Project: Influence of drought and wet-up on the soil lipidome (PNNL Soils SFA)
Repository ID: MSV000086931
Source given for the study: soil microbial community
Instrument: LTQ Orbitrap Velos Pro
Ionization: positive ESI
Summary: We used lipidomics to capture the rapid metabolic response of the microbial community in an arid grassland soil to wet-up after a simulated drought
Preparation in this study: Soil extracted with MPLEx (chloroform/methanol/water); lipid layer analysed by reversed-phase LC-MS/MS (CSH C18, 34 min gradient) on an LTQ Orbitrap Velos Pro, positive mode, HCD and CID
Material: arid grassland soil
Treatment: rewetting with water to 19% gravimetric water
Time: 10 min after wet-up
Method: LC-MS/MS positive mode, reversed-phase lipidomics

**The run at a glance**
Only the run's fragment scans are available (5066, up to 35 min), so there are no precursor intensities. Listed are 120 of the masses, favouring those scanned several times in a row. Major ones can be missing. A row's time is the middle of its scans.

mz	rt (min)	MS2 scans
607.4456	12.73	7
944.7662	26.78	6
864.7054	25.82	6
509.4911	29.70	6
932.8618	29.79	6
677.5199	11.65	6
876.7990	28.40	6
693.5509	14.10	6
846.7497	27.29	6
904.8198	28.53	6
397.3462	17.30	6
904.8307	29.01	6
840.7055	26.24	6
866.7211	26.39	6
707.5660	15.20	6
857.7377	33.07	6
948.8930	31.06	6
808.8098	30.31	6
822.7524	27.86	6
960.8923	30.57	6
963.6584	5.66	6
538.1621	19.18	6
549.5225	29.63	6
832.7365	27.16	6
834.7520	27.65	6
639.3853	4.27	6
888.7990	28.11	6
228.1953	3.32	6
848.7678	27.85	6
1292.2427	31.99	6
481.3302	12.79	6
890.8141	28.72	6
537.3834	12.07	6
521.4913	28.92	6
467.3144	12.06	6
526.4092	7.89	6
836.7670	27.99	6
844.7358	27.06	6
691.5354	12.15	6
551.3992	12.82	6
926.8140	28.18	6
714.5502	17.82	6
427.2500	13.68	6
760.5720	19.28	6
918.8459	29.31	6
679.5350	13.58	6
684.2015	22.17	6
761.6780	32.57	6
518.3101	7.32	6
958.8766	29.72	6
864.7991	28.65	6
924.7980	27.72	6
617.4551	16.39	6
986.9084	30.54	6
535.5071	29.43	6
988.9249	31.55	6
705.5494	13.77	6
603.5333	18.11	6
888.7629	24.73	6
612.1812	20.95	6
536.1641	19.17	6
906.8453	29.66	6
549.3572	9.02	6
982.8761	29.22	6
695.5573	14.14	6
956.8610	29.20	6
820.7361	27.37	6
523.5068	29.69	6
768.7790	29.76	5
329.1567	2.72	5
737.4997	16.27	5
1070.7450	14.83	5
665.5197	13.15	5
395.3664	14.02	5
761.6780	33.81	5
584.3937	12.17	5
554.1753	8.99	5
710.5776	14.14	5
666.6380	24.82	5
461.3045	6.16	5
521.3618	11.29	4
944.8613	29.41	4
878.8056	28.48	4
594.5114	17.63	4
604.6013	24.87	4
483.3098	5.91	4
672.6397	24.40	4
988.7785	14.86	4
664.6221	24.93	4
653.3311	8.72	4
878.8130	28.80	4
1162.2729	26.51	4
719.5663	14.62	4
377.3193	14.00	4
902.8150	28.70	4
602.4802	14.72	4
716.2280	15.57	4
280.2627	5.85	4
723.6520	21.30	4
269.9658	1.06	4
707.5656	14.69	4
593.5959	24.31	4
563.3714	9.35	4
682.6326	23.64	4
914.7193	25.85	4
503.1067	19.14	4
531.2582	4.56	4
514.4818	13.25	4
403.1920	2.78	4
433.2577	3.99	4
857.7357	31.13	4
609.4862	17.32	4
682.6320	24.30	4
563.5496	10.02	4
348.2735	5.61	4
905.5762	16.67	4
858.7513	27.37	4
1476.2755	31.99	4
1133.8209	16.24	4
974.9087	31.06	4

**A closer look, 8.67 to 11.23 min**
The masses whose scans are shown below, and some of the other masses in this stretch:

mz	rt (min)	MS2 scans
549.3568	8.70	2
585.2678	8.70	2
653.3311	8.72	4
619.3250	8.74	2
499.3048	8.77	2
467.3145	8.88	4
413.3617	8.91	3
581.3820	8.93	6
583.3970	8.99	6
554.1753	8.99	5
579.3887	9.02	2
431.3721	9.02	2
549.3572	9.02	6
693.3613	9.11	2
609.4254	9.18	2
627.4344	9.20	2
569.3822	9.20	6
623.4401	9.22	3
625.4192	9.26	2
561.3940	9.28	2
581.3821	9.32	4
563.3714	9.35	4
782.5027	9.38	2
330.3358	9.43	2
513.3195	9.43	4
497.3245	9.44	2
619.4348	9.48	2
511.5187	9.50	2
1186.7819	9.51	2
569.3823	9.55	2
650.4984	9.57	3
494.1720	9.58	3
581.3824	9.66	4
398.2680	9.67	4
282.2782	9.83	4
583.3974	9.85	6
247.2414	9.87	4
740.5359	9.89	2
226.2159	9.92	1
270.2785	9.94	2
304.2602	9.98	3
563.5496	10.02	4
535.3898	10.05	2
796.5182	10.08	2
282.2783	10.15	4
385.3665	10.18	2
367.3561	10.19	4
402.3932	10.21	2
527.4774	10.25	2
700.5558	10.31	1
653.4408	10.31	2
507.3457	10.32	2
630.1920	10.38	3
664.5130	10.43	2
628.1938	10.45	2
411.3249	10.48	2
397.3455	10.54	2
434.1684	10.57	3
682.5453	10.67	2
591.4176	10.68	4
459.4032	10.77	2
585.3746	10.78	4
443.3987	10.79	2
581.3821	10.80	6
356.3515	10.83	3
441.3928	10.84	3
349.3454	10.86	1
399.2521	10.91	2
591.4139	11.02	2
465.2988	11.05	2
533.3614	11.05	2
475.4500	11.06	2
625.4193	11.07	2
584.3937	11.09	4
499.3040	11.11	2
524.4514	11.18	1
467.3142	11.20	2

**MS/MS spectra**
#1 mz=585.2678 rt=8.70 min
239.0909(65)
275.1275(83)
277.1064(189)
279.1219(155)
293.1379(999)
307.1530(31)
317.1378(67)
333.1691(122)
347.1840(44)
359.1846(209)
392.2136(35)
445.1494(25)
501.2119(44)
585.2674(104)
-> Precursor ion composition C32H41O10+; no structure assigned.
Peaks:
m/z 239.0909 C12H15O5+
m/z 275.1275 C16H19O4+
m/z 277.1064 C15H17O5+
m/z 279.1219 C15H19O5+
m/z 293.1379 C16H21O5+
m/z 317.1378 C18H21O5+
m/z 333.1691 C19H25O5+
m/z 347.1840 C20H27O5+
m/z 359.1846 C21H27O5+
m/z 501.2119 C27H33O9+
m/z 585.2674 C32H41O10+ precursor

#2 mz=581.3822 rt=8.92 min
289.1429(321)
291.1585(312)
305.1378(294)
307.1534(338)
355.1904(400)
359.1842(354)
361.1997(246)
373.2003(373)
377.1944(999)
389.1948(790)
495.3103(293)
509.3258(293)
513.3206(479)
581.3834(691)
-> Best ion formula, uncertain: C36H53O6+.
Peaks:
m/z 289.1429 C17H21O4+
m/z 291.1585 C17H23O4+
m/z 305.1378 C17H21O5+
m/z 307.1534 C17H23O5+
m/z 355.1904 C22H27O4+
m/z 359.1842 C21H27O5+
m/z 361.1997 C21H29O5+
m/z 373.2003 C22H29O5+
m/z 377.1944 C21H29O6+
m/z 389.1948 C22H29O6+
m/z 495.3103 C31H43O5+
m/z 509.3258 C32H45O5+
m/z 513.3206 C31H45O6+
m/z 581.3834 C36H53O6+ precursor

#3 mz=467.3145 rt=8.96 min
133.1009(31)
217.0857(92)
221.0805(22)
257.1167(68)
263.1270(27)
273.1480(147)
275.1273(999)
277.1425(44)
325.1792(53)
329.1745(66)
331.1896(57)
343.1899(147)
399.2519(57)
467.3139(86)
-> C30H43O4+; most likely C30H42O4 as [M+H]+. No structure assigned.
Peaks:
m/z 217.0857 C13H13O3+
m/z 257.1167 C16H17O3+
m/z 273.1480 C17H21O3+
m/z 275.1273 C16H19O4+
m/z 277.1425 C16H21O4+
m/z 325.1792 C21H25O3+
m/z 329.1745 C20H25O4+
m/z 331.1896 C20H27O4+
m/z 343.1899 C21H27O4+
m/z 399.2519 C25H35O4+
m/z 467.3139 C30H43O4+ precursor
Possible structures for C30H42O4 [M+H]+ (probability):
CC(C)=CCC1CC2(CC=C(C)C)C(=O)C(C(=O)C(C)C)(C(=O)C3=C2OC(C)(C)C=C3)C1(C)C (in silico) (0.12)
CC(C)=CCC1CC2(C)C(=O)C(C(=O)C(C)C)(C(=O)C3=C2OC(C)(C)C=C3)C1(C)CC=C(C)C (0.04)
other (0.84)

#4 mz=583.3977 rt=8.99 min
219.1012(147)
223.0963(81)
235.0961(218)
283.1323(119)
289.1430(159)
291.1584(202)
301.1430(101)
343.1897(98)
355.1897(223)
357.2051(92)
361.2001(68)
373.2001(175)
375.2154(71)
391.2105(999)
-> C36H55O6+; most likely C36H54O6 as [M+H]+. No structure assigned.
Peaks:
m/z 219.1012 C13H15O3+
m/z 223.0963 C12H15O4+
m/z 235.0961 C13H15O4+
m/z 283.1323 C18H19O3+
m/z 289.1430 C17H21O4+
m/z 291.1584 C17H23O4+
m/z 301.1430 C18H21O4+
m/z 343.1897 C21H27O4+
m/z 355.1897 C22H27O4+
m/z 357.2051 C22H29O4+
m/z 361.2001 C21H29O5+
m/z 373.2001 C22H29O5+
m/z 375.2154 C22H31O5+
m/z 391.2105 C22H31O6+

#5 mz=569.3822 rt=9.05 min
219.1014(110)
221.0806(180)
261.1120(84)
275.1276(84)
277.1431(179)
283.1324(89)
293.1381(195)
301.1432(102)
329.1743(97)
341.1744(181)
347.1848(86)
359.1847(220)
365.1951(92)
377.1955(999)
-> C35H53O6+; most likely C35H52O6 as [M+H]+. No structure assigned.
Peaks:
m/z 219.1014 C13H15O3+
m/z 221.0806 C12H13O4+
m/z 261.1120 C15H17O4+
m/z 275.1276 C16H19O4+
m/z 277.1431 C16H21O4+
m/z 283.1324 C18H19O3+
m/z 293.1381 C16H21O5+
m/z 301.1432 C18H21O4+
m/z 329.1743 C20H25O4+
m/z 341.1744 C21H25O4+
m/z 347.1848 C20H27O5+
m/z 359.1847 C21H27O5+
m/z 365.1951 C20H29O6+
m/z 377.1955 C21H29O6+

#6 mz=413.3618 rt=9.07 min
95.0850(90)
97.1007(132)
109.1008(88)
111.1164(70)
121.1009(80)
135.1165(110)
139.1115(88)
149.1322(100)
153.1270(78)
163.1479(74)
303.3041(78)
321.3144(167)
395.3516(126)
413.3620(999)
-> Lipid MG 22:1 (C25H48O4, [M+H]+); chains and positions are not fixed.
Peaks:
m/z 95.0850 C7H11+
m/z 97.1007 C7H13+
m/z 109.1008 C8H13+
m/z 111.1164 C8H15+
m/z 121.1009 C9H13+
m/z 135.1165 C10H15+
m/z 139.1115 C9H15O+
m/z 149.1322 C11H17+
m/z 153.1270 C10H17O+
m/z 163.1479 C12H19+
m/z 303.3041 C22H39+
m/z 321.3144 C22H41O+
m/z 395.3516 C25H47O3+
m/z 413.3620 C25H49O4+ precursor

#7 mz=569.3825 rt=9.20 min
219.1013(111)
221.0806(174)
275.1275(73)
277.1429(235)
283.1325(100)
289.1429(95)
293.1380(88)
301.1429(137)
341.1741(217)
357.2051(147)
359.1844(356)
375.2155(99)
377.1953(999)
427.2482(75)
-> C35H53O6+; most likely C35H52O6 as [M+H]+. No structure assigned.
Peaks:
m/z 219.1013 C13H15O3+
m/z 221.0806 C12H13O4+
m/z 275.1275 C16H19O4+
m/z 277.1429 C16H21O4+
m/z 283.1325 C18H19O3+
m/z 289.1429 C17H21O4+
m/z 293.1380 C16H21O5+
m/z 301.1429 C18H21O4+
m/z 341.1741 C21H25O4+
m/z 357.2051 C22H29O4+
m/z 359.1844 C21H27O5+
m/z 375.2155 C22H31O5+
m/z 377.1953 C21H29O6+
m/z 427.2482 C26H35O5+

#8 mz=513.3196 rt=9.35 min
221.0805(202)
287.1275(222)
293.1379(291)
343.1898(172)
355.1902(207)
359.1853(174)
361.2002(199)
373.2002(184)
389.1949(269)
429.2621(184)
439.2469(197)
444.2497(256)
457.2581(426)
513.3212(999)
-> The ion is C31H45O6+.
Peaks:
m/z 221.0805 C12H13O4+
m/z 287.1275 C17H19O4+
m/z 293.1379 C16H21O5+
m/z 343.1898 C21H27O4+
m/z 355.1902 C22H27O4+
m/z 359.1853 C21H27O5+
m/z 361.2002 C21H29O5+
m/z 373.2002 C22H29O5+
m/z 389.1949 C22H29O6+
m/z 429.2621 C26H37O5+
m/z 439.2469 C27H35O5+
m/z 444.2497 C26H36O6+•
m/z 457.2581 C27H37O6+
m/z 513.3212 C31H45O6+ precursor

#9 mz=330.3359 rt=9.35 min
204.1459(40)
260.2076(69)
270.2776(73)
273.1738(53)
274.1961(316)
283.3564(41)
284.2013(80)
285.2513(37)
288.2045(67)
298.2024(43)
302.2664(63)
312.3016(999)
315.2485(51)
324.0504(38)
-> The ion is C20H44NO2+.
Peaks:
m/z 270.2776 C17H36NO+

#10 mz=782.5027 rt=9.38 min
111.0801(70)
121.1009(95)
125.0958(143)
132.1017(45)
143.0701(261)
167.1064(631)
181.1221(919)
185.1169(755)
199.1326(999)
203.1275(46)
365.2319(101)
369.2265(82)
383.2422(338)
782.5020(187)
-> Neutral formula C42H68O12 ([M+NH4]+); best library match Dinactin, SMILES CCC1CC2CCC(O2)C(C)C(=O)OC(C)CC2CCC(O2)C(C)C(=O)OC(CC)CC2CCC(O2)C(C)C(=O)OC(C)CC2CCC(O2)C(C)C(=O)O1.
Peaks:
m/z 111.0801 C7H11O+
m/z 121.1009 C9H13+
m/z 125.0958 C8H13O+
m/z 143.0701 C7H11O3+
m/z 167.1064 C10H15O2+
m/z 181.1221 C11H17O2+
m/z 185.1169 C10H17O3+
m/z 199.1326 C11H19O3+
m/z 203.1275 C10H19O4+
m/z 365.2319 C21H33O5+
m/z 369.2265 C20H33O6+
m/z 383.2422 C21H35O6+
m/z 782.5020 C42H72NO12+ precursor

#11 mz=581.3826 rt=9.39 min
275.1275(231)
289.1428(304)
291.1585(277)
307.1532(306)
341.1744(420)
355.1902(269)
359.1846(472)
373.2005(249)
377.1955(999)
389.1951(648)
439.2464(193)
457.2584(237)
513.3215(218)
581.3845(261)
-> Best ion formula, uncertain: C36H53O6+.
Peaks:
m/z 275.1275 C16H19O4+
m/z 289.1428 C17H21O4+
m/z 291.1585 C17H23O4+
m/z 307.1532 C17H23O5+
m/z 341.1744 C21H25O4+
m/z 355.1902 C22H27O4+
m/z 359.1846 C21H27O5+
m/z 373.2005 C22H29O5+
m/z 377.1955 C21H29O6+
m/z 389.1951 C22H29O6+
m/z 439.2464 C27H35O5+
m/z 457.2584 C27H37O6+
m/z 513.3215 C31H45O6+
m/z 581.3845 C36H53O6+ precursor

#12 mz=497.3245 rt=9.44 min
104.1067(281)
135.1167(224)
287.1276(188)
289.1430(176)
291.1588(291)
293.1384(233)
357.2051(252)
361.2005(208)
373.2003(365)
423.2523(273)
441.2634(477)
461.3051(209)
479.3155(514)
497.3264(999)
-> The ion is C31H45O5+.
Peaks:
m/z 135.1167 C10H15+
m/z 287.1276 C17H19O4+
m/z 289.1430 C17H21O4+
m/z 291.1588 C17H23O4+
m/z 293.1384 C16H21O5+
m/z 357.2051 C22H29O4+
m/z 361.2005 C21H29O5+
m/z 373.2003 C22H29O5+
m/z 423.2523 C27H35O4+
m/z 441.2634 C27H37O5+
m/z 461.3051 C31H41O3+
m/z 479.3155 C31H43O4+
m/z 497.3264 C31H45O5+ precursor

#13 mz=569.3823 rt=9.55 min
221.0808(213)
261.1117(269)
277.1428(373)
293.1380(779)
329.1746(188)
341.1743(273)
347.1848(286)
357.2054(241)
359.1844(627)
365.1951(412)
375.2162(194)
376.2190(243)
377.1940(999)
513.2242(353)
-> C35H53O6+; most likely C35H52O6 as [M+H]+. No structure assigned.
Peaks:
m/z 221.0808 C12H13O4+
m/z 261.1117 C15H17O4+
m/z 277.1428 C16H21O4+
m/z 293.1380 C16H21O5+
m/z 329.1746 C20H25O4+
m/z 341.1743 C21H25O4+
m/z 347.1848 C20H27O5+
m/z 357.2054 C22H29O4+
m/z 359.1844 C21H27O5+
m/z 365.1951 C20H29O6+
m/z 375.2162 C22H31O5+
m/z 377.1940 C21H29O6+

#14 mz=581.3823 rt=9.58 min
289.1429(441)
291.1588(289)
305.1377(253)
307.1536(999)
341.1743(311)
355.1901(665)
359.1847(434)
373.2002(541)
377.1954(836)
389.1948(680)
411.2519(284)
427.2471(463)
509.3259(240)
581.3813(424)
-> Best ion formula, uncertain: C36H53O6+.
Peaks:
m/z 289.1429 C17H21O4+
m/z 291.1588 C17H23O4+
m/z 305.1377 C17H21O5+
m/z 307.1536 C17H23O5+
m/z 341.1743 C21H25O4+
m/z 355.1901 C22H27O4+
m/z 359.1847 C21H27O5+
m/z 373.2002 C22H29O5+
m/z 377.1954 C21H29O6+
m/z 389.1948 C22H29O6+
m/z 411.2519 C26H35O4+
m/z 427.2471 C26H35O5+
m/z 509.3259 C32H45O5+
m/z 581.3813 C36H53O6+ precursor

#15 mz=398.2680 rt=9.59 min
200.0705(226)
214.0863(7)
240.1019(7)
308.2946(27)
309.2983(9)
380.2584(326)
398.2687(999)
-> C25H36NO3+; most likely C25H35NO3 as [M+H]+. No structure assigned.
Peaks:
m/z 200.0705 C12H10NO2+
m/z 380.2584 C25H34NO2+
m/z 398.2687 C25H36NO3+ precursor

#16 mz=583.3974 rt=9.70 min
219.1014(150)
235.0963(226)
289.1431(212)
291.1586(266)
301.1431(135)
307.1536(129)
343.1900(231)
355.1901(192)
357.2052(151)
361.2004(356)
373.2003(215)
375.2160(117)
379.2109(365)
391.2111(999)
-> C36H55O6+; most likely C36H54O6 as [M+H]+. No structure assigned.
Peaks:
m/z 219.1014 C13H15O3+
m/z 235.0963 C13H15O4+
m/z 289.1431 C17H21O4+
m/z 291.1586 C17H23O4+
m/z 301.1431 C18H21O4+
m/z 307.1536 C17H23O5+
m/z 343.1900 C21H27O4+
m/z 355.1901 C22H27O4+
m/z 357.2052 C22H29O4+
m/z 361.2004 C21H29O5+
m/z 373.2003 C22H29O5+
m/z 375.2160 C22H31O5+
m/z 379.2109 C21H31O6+
m/z 391.2111 C22H31O6+

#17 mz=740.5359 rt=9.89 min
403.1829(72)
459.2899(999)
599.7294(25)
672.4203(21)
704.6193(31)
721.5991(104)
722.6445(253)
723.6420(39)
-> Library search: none. Formula candidates: C45H75NO5P+ 0.10.

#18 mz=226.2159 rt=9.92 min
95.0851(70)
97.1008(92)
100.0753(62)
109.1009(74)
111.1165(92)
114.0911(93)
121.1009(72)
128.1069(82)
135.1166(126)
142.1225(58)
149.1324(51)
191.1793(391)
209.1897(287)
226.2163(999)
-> The ion is C14H28NO+. Likely class: Fatty Acyls.
Peaks:
m/z 95.0851 C7H11+
m/z 97.1008 C7H13+
m/z 100.0753 C5H10NO+
m/z 109.1009 C8H13+
m/z 111.1165 C8H15+
m/z 114.0911 C6H12NO+
m/z 121.1009 C9H13+
m/z 128.1069 C7H14NO+
m/z 142.1225 C8H16NO+
m/z 149.1324 C11H17+
m/z 191.1793 C14H23+
m/z 209.1897 C14H25O+
m/z 226.2163 C14H28NO+ precursor

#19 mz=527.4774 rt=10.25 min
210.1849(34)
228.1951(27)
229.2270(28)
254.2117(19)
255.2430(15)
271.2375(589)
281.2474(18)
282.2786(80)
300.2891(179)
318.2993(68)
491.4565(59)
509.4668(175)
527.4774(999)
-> C31H63N2O4+; most likely C31H62N2O4 as [M+H]+. No structure assigned.
Peaks:
m/z 210.1849 C13H24NO+
m/z 228.1951 C13H26NO2+
m/z 229.2270 C13H29N2O+
m/z 271.2375 C15H31N2O2+
m/z 282.2786 C18H36NO+
m/z 300.2891 C18H38NO2+
m/z 318.2993 C18H40NO3+
m/z 491.4565 C31H59N2O2+
m/z 509.4668 C31H61N2O3+
m/z 527.4774 C31H63N2O4+ precursor

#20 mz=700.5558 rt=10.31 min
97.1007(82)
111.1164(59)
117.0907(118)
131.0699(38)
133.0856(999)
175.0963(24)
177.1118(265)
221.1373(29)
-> C36H78NO11+; most likely C36H74O11 as [M+NH4]+. No structure assigned. Likely class: Organooxygen compounds.
Peaks:
m/z 97.1007 C7H13+
m/z 111.1164 C8H15+
m/z 117.0907 C6H13O2+
m/z 133.0856 C6H13O3+
m/z 177.1118 C8H17O4+
Possible structures for C36H74O11 [M+NH4]+ (probability):
CCCCCCCCCCCCCCCCOCCOCCOCCOCCOCCOCCOCCOCCOCCOCCO (0.50)
other (0.50)

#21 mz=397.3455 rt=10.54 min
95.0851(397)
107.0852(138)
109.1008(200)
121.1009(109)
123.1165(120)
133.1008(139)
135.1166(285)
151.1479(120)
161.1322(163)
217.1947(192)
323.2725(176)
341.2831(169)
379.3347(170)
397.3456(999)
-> The ion is C28H45O+.
Peaks:
m/z 95.0851 C7H11+
m/z 107.0852 C8H11+
m/z 109.1008 C8H13+
m/z 121.1009 C9H13+
m/z 123.1165 C9H15+
m/z 133.1008 C10H13+
m/z 135.1166 C10H15+
m/z 151.1479 C11H19+
m/z 161.1322 C12H17+
m/z 217.1947 C16H25+
m/z 323.2725 C24H35+
m/z 341.2831 C24H37O+
m/z 379.3347 C28H43+
m/z 397.3456 C28H45O+ precursor

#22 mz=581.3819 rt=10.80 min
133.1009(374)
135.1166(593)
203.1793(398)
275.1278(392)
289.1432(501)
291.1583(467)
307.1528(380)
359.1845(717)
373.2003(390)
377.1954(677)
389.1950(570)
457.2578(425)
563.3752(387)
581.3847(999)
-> Best ion formula, uncertain: C36H53O6+.
Peaks:
m/z 133.1009 C10H13+
m/z 135.1166 C10H15+
m/z 203.1793 C15H23+
m/z 275.1278 C16H19O4+
m/z 289.1432 C17H21O4+
m/z 291.1583 C17H23O4+
m/z 307.1528 C17H23O5+
m/z 359.1845 C21H27O5+
m/z 373.2003 C22H29O5+
m/z 377.1954 C21H29O6+
m/z 389.1950 C22H29O6+
m/z 457.2578 C27H37O6+
m/z 581.3847 C36H53O6+ precursor

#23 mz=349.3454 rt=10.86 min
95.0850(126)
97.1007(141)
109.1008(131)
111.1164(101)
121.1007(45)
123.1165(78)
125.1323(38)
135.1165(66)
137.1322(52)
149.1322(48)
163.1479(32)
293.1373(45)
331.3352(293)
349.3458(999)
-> The ion is C24H45O+.
Peaks:
m/z 95.0850 C7H11+
m/z 97.1007 C7H13+
m/z 109.1008 C8H13+
m/z 111.1164 C8H15+
m/z 121.1007 C9H13+
m/z 123.1165 C9H15+
m/z 125.1323 C9H17+
m/z 135.1165 C10H15+
m/z 137.1322 C10H17+
m/z 149.1322 C11H17+
m/z 163.1479 C12H19+
m/z 331.3352 C24H43+
m/z 349.3458 C24H45O+ precursor

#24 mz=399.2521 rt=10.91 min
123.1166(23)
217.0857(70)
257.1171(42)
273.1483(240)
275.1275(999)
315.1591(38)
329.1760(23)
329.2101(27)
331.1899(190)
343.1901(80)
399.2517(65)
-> The ion is C25H35O4+.
Peaks:
m/z 217.0857 C13H13O3+
m/z 257.1171 C16H17O3+
m/z 273.1483 C17H21O3+
m/z 275.1275 C16H19O4+
m/z 331.1899 C20H27O4+
m/z 343.1901 C21H27O4+
m/z 399.2517 C25H35O4+ precursor

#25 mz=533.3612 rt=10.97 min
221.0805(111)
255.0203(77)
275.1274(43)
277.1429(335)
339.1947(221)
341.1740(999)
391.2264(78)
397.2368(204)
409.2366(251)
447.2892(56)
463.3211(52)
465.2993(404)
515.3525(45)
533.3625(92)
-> Best ion formula, uncertain: C35H49O4+.
Peaks:
m/z 221.0805 C12H13O4+
m/z 275.1274 C16H19O4+
m/z 277.1429 C16H21O4+
m/z 339.1947 C22H27O3+
m/z 341.1740 C21H25O4+
m/z 391.2264 C26H31O3+
m/z 397.2368 C25H33O4+
m/z 409.2366 C26H33O4+
m/z 447.2892 C30H39O3+
m/z 463.3211 C31H43O3+
m/z 465.2993 C30H41O4+
m/z 515.3525 C35H47O3+
m/z 533.3625 C35H49O4+ precursor

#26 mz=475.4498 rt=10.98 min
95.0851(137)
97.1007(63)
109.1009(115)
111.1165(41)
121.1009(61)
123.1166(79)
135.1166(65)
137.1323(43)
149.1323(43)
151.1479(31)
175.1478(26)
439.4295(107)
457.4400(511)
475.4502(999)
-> The ion is C32H59O2+. Likely class: Fatty Acyls.
Peaks:
m/z 95.0851 C7H11+
m/z 97.1007 C7H13+
m/z 109.1009 C8H13+
m/z 111.1165 C8H15+
m/z 121.1009 C9H13+
m/z 123.1166 C9H15+
m/z 135.1166 C10H15+
m/z 137.1323 C10H17+
m/z 149.1323 C11H17+
m/z 151.1479 C11H19+
m/z 175.1478 C13H19+
m/z 439.4295 C32H55+
m/z 457.4400 C32H57O+
m/z 475.4502 C32H59O2+ precursor

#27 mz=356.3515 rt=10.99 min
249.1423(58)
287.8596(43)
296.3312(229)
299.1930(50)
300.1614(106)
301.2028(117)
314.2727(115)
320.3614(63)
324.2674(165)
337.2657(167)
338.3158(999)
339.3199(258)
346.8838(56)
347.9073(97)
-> The ion is C22H46NO2+.
Peaks:
m/z 296.3312 C20H42N+

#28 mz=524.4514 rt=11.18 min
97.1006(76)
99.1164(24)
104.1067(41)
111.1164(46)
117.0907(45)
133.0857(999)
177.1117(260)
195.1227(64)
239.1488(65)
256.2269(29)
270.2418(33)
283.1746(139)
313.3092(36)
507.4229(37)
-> C28H62NO7+; most likely C28H58O7 as [M+NH4]+. No structure assigned. Likely class: Organooxygen compounds.
Peaks:
m/z 97.1006 C7H13+
m/z 111.1164 C8H15+
m/z 117.0907 C6H13O2+
m/z 195.1227 C8H19O5+
m/z 239.1488 C10H23O6+
m/z 283.1746 C12H27O7+
Possible structures for C28H58O7 [M+NH4]+ (probability):
CCCCCCCCCCCCCCCCOCCOCCOCCOCCOCCOCCO (0.47)
other (0.53)

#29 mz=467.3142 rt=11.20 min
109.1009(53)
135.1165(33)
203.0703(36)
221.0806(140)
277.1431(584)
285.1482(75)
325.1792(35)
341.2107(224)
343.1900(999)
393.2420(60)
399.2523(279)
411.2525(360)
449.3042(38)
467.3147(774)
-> Best ion formula, uncertain: C30H43O4+. May be an in-source fragment.
Peaks:
m/z 109.1009 C8H13+
m/z 221.0806 C12H13O4+
m/z 277.1431 C16H21O4+
m/z 285.1482 C18H21O3+
m/z 341.2107 C22H29O3+
m/z 343.1900 C21H27O4+
m/z 393.2420 C26H33O3+
m/z 399.2523 C25H35O4+
m/z 411.2525 C26H35O4+
m/z 467.3147 C30H43O4+ precursor

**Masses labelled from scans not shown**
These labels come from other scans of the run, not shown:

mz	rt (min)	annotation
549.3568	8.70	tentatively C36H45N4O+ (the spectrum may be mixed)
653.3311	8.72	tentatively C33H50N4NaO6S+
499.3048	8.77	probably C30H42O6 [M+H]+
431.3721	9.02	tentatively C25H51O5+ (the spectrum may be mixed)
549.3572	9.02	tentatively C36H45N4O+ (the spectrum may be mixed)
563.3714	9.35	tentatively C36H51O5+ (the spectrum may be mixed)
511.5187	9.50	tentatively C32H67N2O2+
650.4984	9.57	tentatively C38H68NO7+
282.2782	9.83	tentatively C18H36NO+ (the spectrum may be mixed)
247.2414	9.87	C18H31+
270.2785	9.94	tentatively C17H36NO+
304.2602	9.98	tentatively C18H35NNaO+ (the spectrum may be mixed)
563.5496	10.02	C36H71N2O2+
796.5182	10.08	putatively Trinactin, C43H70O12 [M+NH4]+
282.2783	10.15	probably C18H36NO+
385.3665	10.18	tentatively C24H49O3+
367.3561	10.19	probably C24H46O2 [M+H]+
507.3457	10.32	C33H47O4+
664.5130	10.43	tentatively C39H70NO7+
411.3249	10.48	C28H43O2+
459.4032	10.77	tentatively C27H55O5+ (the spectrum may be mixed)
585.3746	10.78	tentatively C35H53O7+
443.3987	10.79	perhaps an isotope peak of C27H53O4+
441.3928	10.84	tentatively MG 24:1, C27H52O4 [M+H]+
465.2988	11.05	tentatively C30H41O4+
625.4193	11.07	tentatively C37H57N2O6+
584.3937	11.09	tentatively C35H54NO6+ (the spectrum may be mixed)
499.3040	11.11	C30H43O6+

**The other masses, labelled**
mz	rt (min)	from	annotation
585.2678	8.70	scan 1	C32H41O10+
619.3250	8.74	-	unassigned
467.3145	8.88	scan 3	probably C30H42O4 [M+H]+
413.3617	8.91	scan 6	MG 22:1, C25H48O4 [M+H]+
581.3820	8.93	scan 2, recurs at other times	tentatively C36H53O6+ (perhaps background, or a peak's tail)
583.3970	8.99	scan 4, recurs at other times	probably C36H54O6 [M+H]+ (perhaps background, or a peak's tail)
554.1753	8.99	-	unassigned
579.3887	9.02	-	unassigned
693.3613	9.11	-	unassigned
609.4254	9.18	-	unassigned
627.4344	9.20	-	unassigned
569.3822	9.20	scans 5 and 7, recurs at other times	probably C35H52O6 [M+H]+ (perhaps background, or a peak's tail)
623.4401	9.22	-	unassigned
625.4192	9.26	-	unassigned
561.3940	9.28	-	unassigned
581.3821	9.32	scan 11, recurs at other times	tentatively C36H53O6+ (perhaps background, or a peak's tail)
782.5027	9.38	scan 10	putatively Dinactin, C42H68O12 [M+NH4]+
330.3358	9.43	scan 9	C20H44NO2+
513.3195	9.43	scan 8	C31H45O6+
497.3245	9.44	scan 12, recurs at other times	C31H45O5+ (perhaps background, or a peak's tail)
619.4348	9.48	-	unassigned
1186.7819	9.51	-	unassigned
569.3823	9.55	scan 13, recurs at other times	probably C35H52O6 [M+H]+ (perhaps background, or a peak's tail)
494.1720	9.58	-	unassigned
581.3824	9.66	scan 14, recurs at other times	tentatively C36H53O6+ (perhaps background, or a peak's tail)
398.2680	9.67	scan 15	probably C25H35NO3 [M+H]+
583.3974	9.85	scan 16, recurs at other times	probably C36H54O6 [M+H]+ (perhaps background, or a peak's tail)
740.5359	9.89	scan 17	unassigned
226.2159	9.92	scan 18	C14H28NO+
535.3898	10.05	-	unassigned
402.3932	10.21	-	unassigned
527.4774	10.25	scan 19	probably C31H62N2O4 [M+H]+
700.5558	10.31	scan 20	probably C36H74O11 [M+NH4]+
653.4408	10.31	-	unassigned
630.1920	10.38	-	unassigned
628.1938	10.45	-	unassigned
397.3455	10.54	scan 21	C28H45O+
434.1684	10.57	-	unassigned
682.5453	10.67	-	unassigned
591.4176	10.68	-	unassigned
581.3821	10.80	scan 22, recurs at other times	tentatively C36H53O6+ (perhaps background, or a peak's tail)
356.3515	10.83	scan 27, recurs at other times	C22H46NO2+ (perhaps background, or a peak's tail)
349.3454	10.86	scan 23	C24H45O+
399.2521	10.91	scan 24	C25H35O4+
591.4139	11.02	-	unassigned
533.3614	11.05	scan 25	tentatively C35H49O4+
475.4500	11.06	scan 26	C32H59O2+
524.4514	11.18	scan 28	probably C28H58O7 [M+NH4]+
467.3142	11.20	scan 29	tentatively C30H43O4+